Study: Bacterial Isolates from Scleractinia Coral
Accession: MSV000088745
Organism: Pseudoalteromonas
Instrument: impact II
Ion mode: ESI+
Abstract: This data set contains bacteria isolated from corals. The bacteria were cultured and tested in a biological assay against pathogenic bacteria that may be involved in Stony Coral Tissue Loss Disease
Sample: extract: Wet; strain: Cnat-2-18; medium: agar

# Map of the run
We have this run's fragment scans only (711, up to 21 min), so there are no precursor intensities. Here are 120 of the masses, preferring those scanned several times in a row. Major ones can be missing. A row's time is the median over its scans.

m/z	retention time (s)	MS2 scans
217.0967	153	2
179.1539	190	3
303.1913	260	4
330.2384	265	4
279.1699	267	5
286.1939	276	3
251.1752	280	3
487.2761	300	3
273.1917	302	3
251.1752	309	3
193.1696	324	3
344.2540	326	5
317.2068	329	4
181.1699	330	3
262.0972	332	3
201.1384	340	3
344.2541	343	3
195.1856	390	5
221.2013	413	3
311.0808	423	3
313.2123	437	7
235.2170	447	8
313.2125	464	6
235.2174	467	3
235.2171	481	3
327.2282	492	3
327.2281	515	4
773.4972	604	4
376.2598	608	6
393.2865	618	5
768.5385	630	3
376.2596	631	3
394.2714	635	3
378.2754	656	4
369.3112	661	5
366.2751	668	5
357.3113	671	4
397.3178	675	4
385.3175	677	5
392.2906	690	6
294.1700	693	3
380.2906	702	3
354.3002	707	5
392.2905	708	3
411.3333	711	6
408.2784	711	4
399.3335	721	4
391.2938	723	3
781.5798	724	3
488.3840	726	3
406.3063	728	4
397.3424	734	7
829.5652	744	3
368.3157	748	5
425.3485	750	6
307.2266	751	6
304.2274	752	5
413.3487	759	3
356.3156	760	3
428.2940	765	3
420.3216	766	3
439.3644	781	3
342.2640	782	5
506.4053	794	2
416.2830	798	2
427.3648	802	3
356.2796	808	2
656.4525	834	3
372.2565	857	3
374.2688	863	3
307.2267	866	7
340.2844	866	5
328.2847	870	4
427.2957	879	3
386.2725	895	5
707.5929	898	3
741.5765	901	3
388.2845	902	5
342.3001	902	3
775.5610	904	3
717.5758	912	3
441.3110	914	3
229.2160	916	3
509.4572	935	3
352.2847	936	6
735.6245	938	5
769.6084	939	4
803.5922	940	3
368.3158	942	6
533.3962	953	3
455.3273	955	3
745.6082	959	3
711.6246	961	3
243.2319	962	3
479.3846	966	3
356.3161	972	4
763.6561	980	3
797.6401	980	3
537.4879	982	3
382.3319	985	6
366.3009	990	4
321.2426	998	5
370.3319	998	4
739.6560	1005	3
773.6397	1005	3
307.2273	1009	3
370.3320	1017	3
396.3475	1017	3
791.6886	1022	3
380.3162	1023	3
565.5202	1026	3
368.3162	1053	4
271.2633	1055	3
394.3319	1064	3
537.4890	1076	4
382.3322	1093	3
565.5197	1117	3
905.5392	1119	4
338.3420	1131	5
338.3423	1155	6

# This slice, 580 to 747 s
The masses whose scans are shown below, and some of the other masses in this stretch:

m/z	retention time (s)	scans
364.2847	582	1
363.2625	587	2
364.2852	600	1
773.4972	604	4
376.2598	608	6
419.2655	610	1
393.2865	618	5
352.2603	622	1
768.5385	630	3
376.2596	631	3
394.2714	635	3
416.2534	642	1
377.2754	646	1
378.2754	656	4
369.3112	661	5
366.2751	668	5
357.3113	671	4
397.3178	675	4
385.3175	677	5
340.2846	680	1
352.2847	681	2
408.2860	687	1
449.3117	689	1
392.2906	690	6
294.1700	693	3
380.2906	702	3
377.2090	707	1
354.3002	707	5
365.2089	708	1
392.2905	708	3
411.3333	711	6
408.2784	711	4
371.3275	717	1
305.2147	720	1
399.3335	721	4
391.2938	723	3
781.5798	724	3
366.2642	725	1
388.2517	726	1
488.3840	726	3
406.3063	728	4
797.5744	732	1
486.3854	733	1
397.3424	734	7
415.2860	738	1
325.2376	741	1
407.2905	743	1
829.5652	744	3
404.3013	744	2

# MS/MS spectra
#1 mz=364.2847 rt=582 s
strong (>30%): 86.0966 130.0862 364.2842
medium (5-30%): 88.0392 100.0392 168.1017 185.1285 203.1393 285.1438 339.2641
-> Ion formula C22H38NO3+; adduct and structure open.
Assigned peaks: m/z 364.2842 C22H38NO3+ (precursor); m/z 168.1017 C9H14NO2+; m/z 130.0862 C6H12NO2+; m/z 100.0392 C4H6NO2+; m/z 88.0392 C3H6NO2+; m/z 86.0966 C5H12N+

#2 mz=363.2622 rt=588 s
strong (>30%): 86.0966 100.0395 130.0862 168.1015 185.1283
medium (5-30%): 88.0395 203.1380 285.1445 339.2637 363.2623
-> By mass alone: 130.0862 C6H12NO2+, 100.0395 C4H6NO2+, 88.0395 C3H6NO2+, 86.0966 C5H12N+. Possible markers: 86.0966 (leucine or isoleucine immonium).

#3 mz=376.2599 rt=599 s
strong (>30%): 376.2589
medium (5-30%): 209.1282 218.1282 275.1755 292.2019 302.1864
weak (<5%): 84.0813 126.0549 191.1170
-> Tentatively CC(C)(C)C(=O)Nc1cc(NC(=O)C(C)(C)C)cc(NC(=O)C(C)(C)C)c1 (C21H33N3O3, [M+H]+). Class: Benzene and substituted derivatives.
Ranked candidates for C21H33N3O3 [M+H]+: CC(C)(C)C(=O)Nc1cc(NC(=O)C(C)(C)C)cc(NC(=O)C(C)(C)C)c1 (68%); none of these (32%)
Assigned peaks: m/z 376.2589 C21H34N3O3+ (precursor); m/z 302.1864 C17H24N3O2+ (C4H10O lost); m/z 292.2019 C16H26N3O2+ (C5H8O lost); m/z 275.1755 C16H23N2O2+; m/z 218.1282 C12H16N3O+; m/z 209.1282 C11H17N2O2+; m/z 191.1170 C11H15N2O+; m/z 126.0549 C6H8NO2+; m/z 84.0813 C5H10N+

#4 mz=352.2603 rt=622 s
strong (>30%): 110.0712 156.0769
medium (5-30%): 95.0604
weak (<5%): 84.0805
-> Likely formula C19H33N3O3 ([M+H]+, ion C19H34N3O3+). Class: Carboxylic acids and derivatives.
Ranked candidates for C19H33N3O3 [M+H]+: His-C13:0, CCCCCCCCCCCCC(=O)NC(Cc1ncc[nH]1)C(=O)O (17%); 3-(1H-imidazol-5-yl)-2-(tridecanoylamino)propanoic acid, CCCCCCCCCCCCC(=O)NC(Cc1cnc[nH]1)C(=O)O (in silico) (6%); none of these (77%)
Assigned peaks: m/z 156.0769 C6H10N3O2+; m/z 110.0712 C5H8N3+; m/z 95.0604 C5H7N2+; m/z 84.0805 C5H10N+

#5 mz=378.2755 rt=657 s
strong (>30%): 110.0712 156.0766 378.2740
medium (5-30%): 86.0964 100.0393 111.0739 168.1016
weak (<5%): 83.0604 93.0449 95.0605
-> Likely formula C21H35N3O3 ([M+H]+, ion C21H36N3O3+). Class: Carboxylic acids and derivatives.
Assigned peaks: m/z 378.2740 C21H36N3O3+ (precursor); m/z 168.1016 C9H14NO2+; m/z 156.0766 C6H10N3O2+; m/z 110.0712 C5H8N3+; m/z 100.0393 C4H6NO2+; m/z 95.0605 C5H7N2+; m/z 86.0964 C5H12N+; m/z 83.0604 C4H7N2+

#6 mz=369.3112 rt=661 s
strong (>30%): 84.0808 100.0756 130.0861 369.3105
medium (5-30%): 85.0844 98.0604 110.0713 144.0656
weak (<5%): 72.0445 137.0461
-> Likely formula C21H40N2O3 ([M+H]+, ion C21H41N2O3+). Class: Carboxylic acids and derivatives.
Assigned peaks: m/z 369.3105 C21H41N2O3+ (precursor); m/z 144.0656 C6H10NO3+; m/z 130.0861 C6H12NO2+; m/z 100.0756 C5H10NO+; m/z 98.0604 C5H8NO+; m/z 84.0808 C5H10N+; m/z 72.0445 C3H6NO+

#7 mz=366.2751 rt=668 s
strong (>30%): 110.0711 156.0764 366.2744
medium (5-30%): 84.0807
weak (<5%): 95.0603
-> Likely formula C20H35N3O3 ([M+H]+, ion C20H36N3O3+). Class: Carboxylic acids and derivatives.
Ranked candidates for C20H35N3O3 [M+H]+: C14:0 N-Acyl Histidine, CCCCCCCCCCCCCC(=O)NC(Cc1cnc[nH]1)C(=O)O (14%); none of these (86%)
Assigned peaks: m/z 366.2744 C20H36N3O3+ (precursor); m/z 156.0764 C6H10N3O2+; m/z 110.0711 C5H8N3+; m/z 95.0603 C5H7N2+; m/z 84.0807 C5H10N+

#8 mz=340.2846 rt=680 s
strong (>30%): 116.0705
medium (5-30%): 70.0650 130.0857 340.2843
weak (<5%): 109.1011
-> Likely formula C20H37NO3 ([M+H]+, ion C20H38NO3+). Class: Carboxylic acids and derivatives.
Assigned peaks: m/z 340.2843 C20H38NO3+ (precursor); m/z 130.0857 C6H12NO2+; m/z 116.0705 C5H10NO2+; m/z 70.0650 C4H8N+

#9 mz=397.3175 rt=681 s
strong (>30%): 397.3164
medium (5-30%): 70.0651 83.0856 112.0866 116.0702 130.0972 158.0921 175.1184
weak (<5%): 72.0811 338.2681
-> Likely formula C21H40N4O3 ([M+H]+, ion C21H41N4O3+). Class: Carboxylic acids and derivatives.
Assigned peaks: m/z 397.3164 C21H41N4O3+ (precursor); m/z 338.2681 C20H36NO3+ (CH5N3 lost); m/z 175.1184 C6H15N4O2+; m/z 158.0921 C6H12N3O2+; m/z 130.0972 C5H12N3O+; m/z 116.0702 C5H10NO2+; m/z 112.0866 C5H10N3+; m/z 83.0856 C6H11+; m/z 72.0811 C4H10N+; m/z 70.0651 C4H8N+

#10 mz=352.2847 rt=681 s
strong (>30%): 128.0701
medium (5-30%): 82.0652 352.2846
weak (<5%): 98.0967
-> Ion formula C21H38NO3+; adduct and structure open. Class: Pyrrolidines.
Ranked candidates for C21H37NO3 [M+H]+: CCCCCCCCCC(C)CCCC(=O)C1=C(O)C(C)N(C)C1=O (6%); CC(C)CCCCCCCCCCCC(=O)C1=C(O)C(C)N(C)C1=O (4%); CCC(C)CCCCCCCCCCC(=O)C1=C(O)C(C)N(C)C1=O (4%); none of these (86%)
Assigned peaks: m/z 352.2846 C21H38NO3+ (precursor); m/z 128.0701 C6H10NO2+; m/z 82.0652 C5H8N+

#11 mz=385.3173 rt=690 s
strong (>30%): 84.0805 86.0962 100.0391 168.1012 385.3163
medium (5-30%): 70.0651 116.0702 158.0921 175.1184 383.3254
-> Likely formula C20H40N4O3 ([M+H]+, ion C20H41N4O3+). Class: Carboxylic acids and derivatives.
Ranked candidates for C20H40N4O3 [M+H]+: C14:0 N-Acyl Arginine, CCCCCCCCCCCCCC(=O)NC(CCCN=C(N)N)C(=O)O (27%); none of these (73%)
Assigned peaks: m/z 385.3163 C20H41N4O3+ (precursor); m/z 175.1184 C6H15N4O2+; m/z 168.1012 C9H14NO2+; m/z 158.0921 C6H12N3O2+; m/z 116.0702 C5H10NO2+; m/z 100.0391 C4H6NO2+; m/z 86.0962 C5H12N+; m/z 84.0805 C5H10N+; m/z 70.0651 C4H8N+

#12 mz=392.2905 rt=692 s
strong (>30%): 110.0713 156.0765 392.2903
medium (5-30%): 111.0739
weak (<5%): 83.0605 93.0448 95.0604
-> Likely formula C22H37N3O3 ([M+H]+, ion C22H38N3O3+). Class: Carboxylic acids and derivatives.
Assigned peaks: m/z 392.2903 C22H38N3O3+ (precursor); m/z 156.0765 C6H10N3O2+; m/z 110.0713 C5H8N3+; m/z 95.0604 C5H7N2+; m/z 93.0448 C5H5N2+; m/z 83.0605 C4H7N2+

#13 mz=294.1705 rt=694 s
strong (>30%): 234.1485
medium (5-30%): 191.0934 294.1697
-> Ion formula C16H24NO4+; adduct and structure open.
Assigned peaks: m/z 294.1697 C16H24NO4+ (precursor); m/z 234.1485 C14H20NO2+ (C2H4O2 lost); m/z 191.0934 C11H13NO2+•

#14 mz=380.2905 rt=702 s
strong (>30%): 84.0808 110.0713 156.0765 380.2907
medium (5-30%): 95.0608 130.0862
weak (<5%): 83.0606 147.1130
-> Likely formula C21H37N3O3 ([M+H]+, ion C21H38N3O3+). Class: Carboxylic acids and derivatives.
Assigned peaks: m/z 380.2907 C21H38N3O3+ (precursor); m/z 156.0765 C6H10N3O2+; m/z 130.0862 C6H12NO2+; m/z 110.0713 C5H8N3+; m/z 95.0608 C5H7N2+; m/z 84.0808 C5H10N+; m/z 83.0606 C4H7N2+

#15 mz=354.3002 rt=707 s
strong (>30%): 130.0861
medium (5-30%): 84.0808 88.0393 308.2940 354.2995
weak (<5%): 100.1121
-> Likely formula C21H39NO3 ([M+H]+, ion C21H40NO3+). Class: Carboxylic acids and derivatives.
Assigned peaks: m/z 354.2995 C21H40NO3+ (precursor); m/z 308.2940 C20H38NO+ (CH2O2 lost); m/z 130.0861 C6H12NO2+; m/z 100.1121 C6H14N+; m/z 88.0393 C3H6NO2+; m/z 84.0808 C5H10N+

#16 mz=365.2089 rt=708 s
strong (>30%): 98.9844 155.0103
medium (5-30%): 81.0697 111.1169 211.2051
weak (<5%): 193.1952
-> Ion formula probably C17H34O6P+.
Assigned peaks: m/z 211.2051 C14H27O+; m/z 193.1952 C14H25+; m/z 155.0103 C3H8O5P+; m/z 111.1169 C8H15+; m/z 98.9844 H4O4P+; m/z 81.0697 C6H9+

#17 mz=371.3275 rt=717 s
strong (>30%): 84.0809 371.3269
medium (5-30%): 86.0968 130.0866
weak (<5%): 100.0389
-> Ion formula C21H43N2O3+; adduct and structure open.
Assigned peaks: m/z 371.3269 C21H43N2O3+ (precursor); m/z 130.0866 C6H12NO2+; m/z 100.0389 C4H6NO2+; m/z 86.0968 C5H12N+; m/z 84.0809 C5H10N+

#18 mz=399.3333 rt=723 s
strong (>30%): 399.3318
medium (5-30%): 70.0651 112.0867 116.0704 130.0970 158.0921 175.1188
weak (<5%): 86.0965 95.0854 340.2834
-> Likely formula C21H42N4O3 ([M+H]+, ion C21H43N4O3+). Class: Carboxylic acids and derivatives.
Assigned peaks: m/z 399.3318 C21H43N4O3+ (precursor); m/z 175.1188 C6H15N4O2+; m/z 158.0921 C6H12N3O2+; m/z 130.0970 C5H12N3O+; m/z 116.0704 C5H10NO2+; m/z 112.0867 C5H10N3+; m/z 95.0854 C7H11+; m/z 86.0965 C5H12N+; m/z 70.0651 C4H8N+

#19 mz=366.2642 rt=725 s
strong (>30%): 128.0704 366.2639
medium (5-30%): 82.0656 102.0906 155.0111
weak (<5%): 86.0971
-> Ion formula probably C21H36NO4+.
Ranked candidates for C21H35NO4 [M+H]+: CC1CCC(C(C)C)C(OC(=O)C2C=CN(C(=O)OC(C)(C)C)CC2)C1 (22%); CC#CCOC(=O)NC1(C(=O)OCCCCCCCCCC)CCCC1 (4%); none of these (74%)
Assigned peaks: m/z 366.2639 C21H36NO4+ (precursor); m/z 128.0704 C6H10NO2+; m/z 102.0906 C5H12NO+; m/z 86.0971 C5H12N+; m/z 82.0656 C5H8N+

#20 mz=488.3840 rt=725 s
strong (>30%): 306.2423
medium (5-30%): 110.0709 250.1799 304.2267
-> Formula candidates: C29H50N3O3+ 0.72. If right, neutral C29H49N3O3, [M+H]+. If C29H50N3O3+: fragment formulas: 306.2423 C19H32NO2+, 304.2267 C19H30NO2+, 250.1799 C15H24NO2+, 110.0709 C5H8N3+.

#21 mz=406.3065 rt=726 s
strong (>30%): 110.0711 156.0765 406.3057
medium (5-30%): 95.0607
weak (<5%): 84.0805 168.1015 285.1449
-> Likely formula C23H39N3O3 ([M+H]+, ion C23H40N3O3+). Class: Carboxylic acids and derivatives.
Assigned peaks: m/z 406.3057 C23H40N3O3+ (precursor); m/z 168.1015 C9H14NO2+; m/z 156.0765 C6H10N3O2+; m/z 110.0711 C5H8N3+; m/z 95.0607 C5H7N2+; m/z 84.0805 C5H10N+

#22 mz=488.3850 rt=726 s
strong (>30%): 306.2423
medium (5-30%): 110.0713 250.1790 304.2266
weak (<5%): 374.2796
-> Formula candidates: C29H50N3O3+ 0.73. If right, neutral C29H49N3O3, [M+H]+. If C29H50N3O3+: peaks explained: 374.2796 C22H36N3O2+, 306.2423 C19H32NO2+, 304.2266 C19H30NO2+, 250.1790 C15H24NO2+, 110.0713 C5H8N3+.

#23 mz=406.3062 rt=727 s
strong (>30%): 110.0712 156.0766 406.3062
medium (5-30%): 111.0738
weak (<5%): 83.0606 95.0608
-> Likely formula C23H39N3O3 ([M+H]+, ion C23H40N3O3+). Class: Carboxylic acids and derivatives.
Assigned peaks: m/z 406.3062 C23H40N3O3+ (precursor); m/z 156.0766 C6H10N3O2+; m/z 110.0712 C5H8N3+; m/z 95.0608 C5H7N2+

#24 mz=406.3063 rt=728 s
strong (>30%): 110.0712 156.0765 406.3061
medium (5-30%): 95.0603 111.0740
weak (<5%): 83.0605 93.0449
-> Likely formula C23H39N3O3 ([M+H]+, ion C23H40N3O3+). Class: Carboxylic acids and derivatives.
Assigned peaks: m/z 406.3061 C23H40N3O3+ (precursor); m/z 156.0765 C6H10N3O2+; m/z 110.0712 C5H8N3+; m/z 95.0603 C5H7N2+; m/z 83.0605 C4H7N2+

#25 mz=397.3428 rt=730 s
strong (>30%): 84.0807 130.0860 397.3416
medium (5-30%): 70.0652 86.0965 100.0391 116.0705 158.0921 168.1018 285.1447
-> A weak lead: FA 17:1 amide of lysine, C23H44N2O3, [M+H]+.
Assigned peaks: m/z 397.3416 C23H45N2O3+ (precursor); m/z 168.1018 C9H14NO2+; m/z 130.0860 C6H12NO2+; m/z 116.0705 C5H10NO2+; m/z 100.0391 C4H6NO2+; m/z 86.0965 C5H12N+; m/z 84.0807 C5H10N+; m/z 70.0652 C4H8N+

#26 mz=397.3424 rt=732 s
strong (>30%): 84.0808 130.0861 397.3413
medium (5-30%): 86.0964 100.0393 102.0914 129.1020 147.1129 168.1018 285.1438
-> A weak lead: FA 17:1 amide of lysine, C23H44N2O3, [M+H]+.
Assigned peaks: m/z 397.3413 C23H45N2O3+ (precursor); m/z 168.1018 C9H14NO2+; m/z 147.1129 C6H15N2O2+; m/z 130.0861 C6H12NO2+; m/z 129.1020 C6H13N2O+; m/z 102.0914 C5H12NO+; m/z 100.0393 C4H6NO2+; m/z 86.0964 C5H12N+; m/z 84.0808 C5H10N+

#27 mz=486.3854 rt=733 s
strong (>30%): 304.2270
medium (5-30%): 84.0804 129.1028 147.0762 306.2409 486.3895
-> By mass alone: 147.0762 C5H11N2O3+, 129.1028 C6H13N2O+, 84.0804 C5H10N+. Possible markers: 84.0804 (lysine or pipecolate immonium).

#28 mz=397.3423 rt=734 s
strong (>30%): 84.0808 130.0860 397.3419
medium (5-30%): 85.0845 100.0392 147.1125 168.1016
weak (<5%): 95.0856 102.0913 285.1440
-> Likely the lipid FA 17:1 amide of lysine (C23H44N2O3, [M+H]+).
Assigned peaks: m/z 397.3419 C23H45N2O3+ (precursor); m/z 168.1016 C9H14NO2+; m/z 147.1125 C6H15N2O2+; m/z 130.0860 C6H12NO2+; m/z 102.0913 C5H12NO+; m/z 100.0392 C4H6NO2+; m/z 95.0856 C7H11+; m/z 84.0808 C5H10N+

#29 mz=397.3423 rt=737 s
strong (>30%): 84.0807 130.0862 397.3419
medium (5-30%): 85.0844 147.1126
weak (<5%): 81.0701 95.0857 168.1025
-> Likely the lipid FA 17:1 amide of lysine (C23H44N2O3, [M+H]+).
Assigned peaks: m/z 397.3419 C23H45N2O3+ (precursor); m/z 147.1126 C6H15N2O2+; m/z 130.0862 C6H12NO2+; m/z 95.0857 C7H11+; m/z 84.0807 C5H10N+

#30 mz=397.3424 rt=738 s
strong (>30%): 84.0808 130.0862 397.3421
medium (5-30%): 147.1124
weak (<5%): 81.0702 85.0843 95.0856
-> Likely the lipid FA 17:1 amide of lysine (C23H44N2O3, [M+H]+).
Assigned peaks: m/z 397.3421 C23H45N2O3+ (precursor); m/z 147.1124 C6H15N2O2+; m/z 130.0862 C6H12NO2+; m/z 84.0808 C5H10N+

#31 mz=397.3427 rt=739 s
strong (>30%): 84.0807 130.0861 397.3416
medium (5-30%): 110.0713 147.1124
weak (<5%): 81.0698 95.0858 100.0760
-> Likely the lipid FA 17:1 amide of lysine (C23H44N2O3, [M+H]+).
Assigned peaks: m/z 397.3416 C23H45N2O3+ (precursor); m/z 147.1124 C6H15N2O2+; m/z 130.0861 C6H12NO2+; m/z 84.0807 C5H10N+

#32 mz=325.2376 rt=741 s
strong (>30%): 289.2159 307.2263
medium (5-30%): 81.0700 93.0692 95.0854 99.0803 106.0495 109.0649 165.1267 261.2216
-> Likely formula C19H32O4 ([M+H]+, ion C19H33O4+).
Assigned peaks: m/z 307.2263 C19H31O3+ (H2O lost); m/z 289.2159 C19H29O2+ (2 H2O lost); m/z 261.2216 C18H29O+ (CH2O2 + H2O lost); m/z 165.1267 C11H17O+; m/z 109.0649 C7H9O+; m/z 99.0803 C6H11O+; m/z 95.0854 C7H11+; m/z 93.0692 C7H9+; m/z 81.0700 C6H9+

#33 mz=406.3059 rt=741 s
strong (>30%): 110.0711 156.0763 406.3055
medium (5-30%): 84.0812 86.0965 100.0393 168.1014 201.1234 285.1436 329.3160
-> Likely formula C23H39N3O3 ([M+H]+, ion C23H40N3O3+). Class: Carboxylic acids and derivatives.
Ranked candidates for C23H39N3O3 [M+H]+: CCCCCCC=CCCCCCCCCC(=O)NC(Cc1ncc[nH]1)C(=O)O (17%); none of these (83%)
Assigned peaks: m/z 201.1234 C9H17N2O3+; m/z 168.1014 C9H14NO2+; m/z 156.0763 C6H10N3O2+; m/z 110.0711 C5H8N3+; m/z 100.0393 C4H6NO2+; m/z 86.0965 C5H12N+; m/z 84.0812 C5H10N+

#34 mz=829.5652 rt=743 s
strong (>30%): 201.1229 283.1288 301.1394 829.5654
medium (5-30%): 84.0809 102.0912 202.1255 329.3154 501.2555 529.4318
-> Likely formula C41H76N6O11 ([M+H]+, ion C41H77N6O11+).
Ranked candidates for C41H76N6O11 [M+H]+: CCCCCCCCCCCCCC(=O)NCCCCCN(O)C(=O)CCC(=O)NCCCCCN(O)C(=O)CCC(=O)NCCCCCN(O)C(=O)CCC(=O)O (in silico) (14%); CC(C)CCCCCCCCCCC(=O)N(O)CCCCCNC(=O)CCC(=O)N(O)CCCCCNC(=O)CCC(=O)N(O)CCCCCNC(=O)CCC(=O)O (in silico) (3%); none of these (83%)
Assigned peaks: m/z 829.5654 C41H77N6O11+ (precursor); m/z 529.4318 C28H57N4O5+; m/z 501.2555 C22H37N4O9+; m/z 329.3154 C19H41N2O2+; m/z 283.1288 C13H19N2O5+; m/z 201.1229 C9H17N2O3+; m/z 102.0912 C5H12NO+; m/z 84.0809 C5H10N+

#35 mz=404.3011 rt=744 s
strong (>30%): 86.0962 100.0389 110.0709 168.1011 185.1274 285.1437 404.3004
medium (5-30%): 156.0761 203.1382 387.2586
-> By mass alone: 156.0761 C6H10N3O2+, 110.0709 C5H8N3+, 100.0389 C4H6NO2+, 86.0962 C5H12N+. Possible markers: 110.0709 (histidine immonium), 86.0962 (leucine or isoleucine immonium). Formula candidates: C21H42NO6+ 0.45; C22H38N5O2+ 0.17.

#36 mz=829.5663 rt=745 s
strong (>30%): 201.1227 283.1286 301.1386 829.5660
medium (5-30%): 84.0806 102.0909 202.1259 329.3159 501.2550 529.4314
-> Likely formula C41H76N6O11 ([M+H]+, ion C41H77N6O11+).
Ranked candidates for C41H76N6O11 [M+H]+: CCCCCCCCCCCCCC(=O)NCCCCCN(O)C(=O)CCC(=O)NCCCCCN(O)C(=O)CCC(=O)NCCCCCN(O)C(=O)CCC(=O)O (in silico) (14%); CC(C)CCCCCCCCCCC(=O)N(O)CCCCCNC(=O)CCC(=O)N(O)CCCCCNC(=O)CCC(=O)N(O)CCCCCNC(=O)CCC(=O)O (in silico) (3%); none of these (83%)
Assigned peaks: m/z 829.5660 C41H77N6O11+ (precursor); m/z 529.4314 C28H57N4O5+; m/z 501.2550 C22H37N4O9+; m/z 329.3159 C19H41N2O2+; m/z 301.1386 C13H21N2O6+; m/z 283.1286 C13H19N2O5+; m/z 201.1227 C9H17N2O3+; m/z 102.0909 C5H12NO+; m/z 84.0806 C5H10N+

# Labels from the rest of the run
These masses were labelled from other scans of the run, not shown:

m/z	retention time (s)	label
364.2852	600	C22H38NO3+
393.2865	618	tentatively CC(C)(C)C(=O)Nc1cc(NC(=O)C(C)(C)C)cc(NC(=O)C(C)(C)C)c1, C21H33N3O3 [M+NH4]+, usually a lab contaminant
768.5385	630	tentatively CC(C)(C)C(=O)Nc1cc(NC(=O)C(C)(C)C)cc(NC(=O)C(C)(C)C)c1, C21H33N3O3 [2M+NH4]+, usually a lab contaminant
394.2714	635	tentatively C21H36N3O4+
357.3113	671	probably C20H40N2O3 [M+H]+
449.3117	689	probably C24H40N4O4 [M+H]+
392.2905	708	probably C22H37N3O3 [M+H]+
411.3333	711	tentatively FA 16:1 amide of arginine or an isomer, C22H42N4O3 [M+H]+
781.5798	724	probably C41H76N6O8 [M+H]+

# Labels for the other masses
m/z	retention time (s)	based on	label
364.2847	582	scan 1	C22H38NO3+
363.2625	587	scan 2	not assigned
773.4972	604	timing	probably [2M+Na]+ of the molecule that gives 376.2598 (C21H33N3O3), usually a lab contaminant
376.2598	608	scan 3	tentatively CC(C)(C)C(=O)Nc1cc(NC(=O)C(C)(C)C)cc(NC(=O)C(C)(C)C)c1, C21H33N3O3 [M+H]+, usually a lab contaminant
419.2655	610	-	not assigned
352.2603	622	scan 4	probably C19H33N3O3 [M+H]+
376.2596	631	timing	probably [M+H]+ of the molecule that gives 768.5385 (C21H33N3O3), usually a lab contaminant
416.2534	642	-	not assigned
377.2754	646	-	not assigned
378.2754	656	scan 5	probably C21H35N3O3 [M+H]+
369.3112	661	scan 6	probably C21H40N2O3 [M+H]+
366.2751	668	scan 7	probably C20H35N3O3 [M+H]+
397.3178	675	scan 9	probably C21H40N4O3 [M+H]+
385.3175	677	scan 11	probably C20H40N4O3 [M+H]+
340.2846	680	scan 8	probably C20H37NO3 [M+H]+
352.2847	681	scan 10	C21H38NO3+
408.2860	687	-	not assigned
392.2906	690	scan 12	probably C22H37N3O3 [M+H]+
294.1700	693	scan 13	C16H24NO4+
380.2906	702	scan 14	probably C21H37N3O3 [M+H]+
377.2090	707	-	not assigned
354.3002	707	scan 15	probably C21H39NO3 [M+H]+
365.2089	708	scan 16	tentatively C17H34O6P+
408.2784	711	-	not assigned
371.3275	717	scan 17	C21H43N2O3+
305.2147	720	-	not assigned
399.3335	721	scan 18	probably C21H42N4O3 [M+H]+
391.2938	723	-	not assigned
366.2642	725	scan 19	tentatively C21H36NO4+
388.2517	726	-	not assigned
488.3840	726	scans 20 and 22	not assigned
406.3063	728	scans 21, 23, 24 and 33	probably C23H39N3O3 [M+H]+
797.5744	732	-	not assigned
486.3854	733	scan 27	not assigned
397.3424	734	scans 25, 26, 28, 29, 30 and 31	likely FA 17:1 amide of lysine, C23H44N2O3 [M+H]+
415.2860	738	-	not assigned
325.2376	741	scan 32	probably C19H32O4 [M+H]+
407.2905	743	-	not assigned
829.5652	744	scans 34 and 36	probably C41H76N6O11 [M+H]+
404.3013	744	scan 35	not assigned

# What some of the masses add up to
- At 608 s, 2 masses probably come from one molecule, tentatively CC(C)(C)C(=O)Nc1cc(NC(=O)C(C)(C)C)cc(NC(=O)C(C)(C)C)c1 (C21H33N3O3), usually a lab contaminant: 376.2598 [M+H]+ and 773.4972 [2M+Na]+.
- At 630 s, 2 masses probably come from one molecule, tentatively CC(C)(C)C(=O)Nc1cc(NC(=O)C(C)(C)C)cc(NC(=O)C(C)(C)C)c1 (C21H33N3O3), usually a lab contaminant: 768.5385 [2M+NH4]+ and 376.2596 [M+H]+.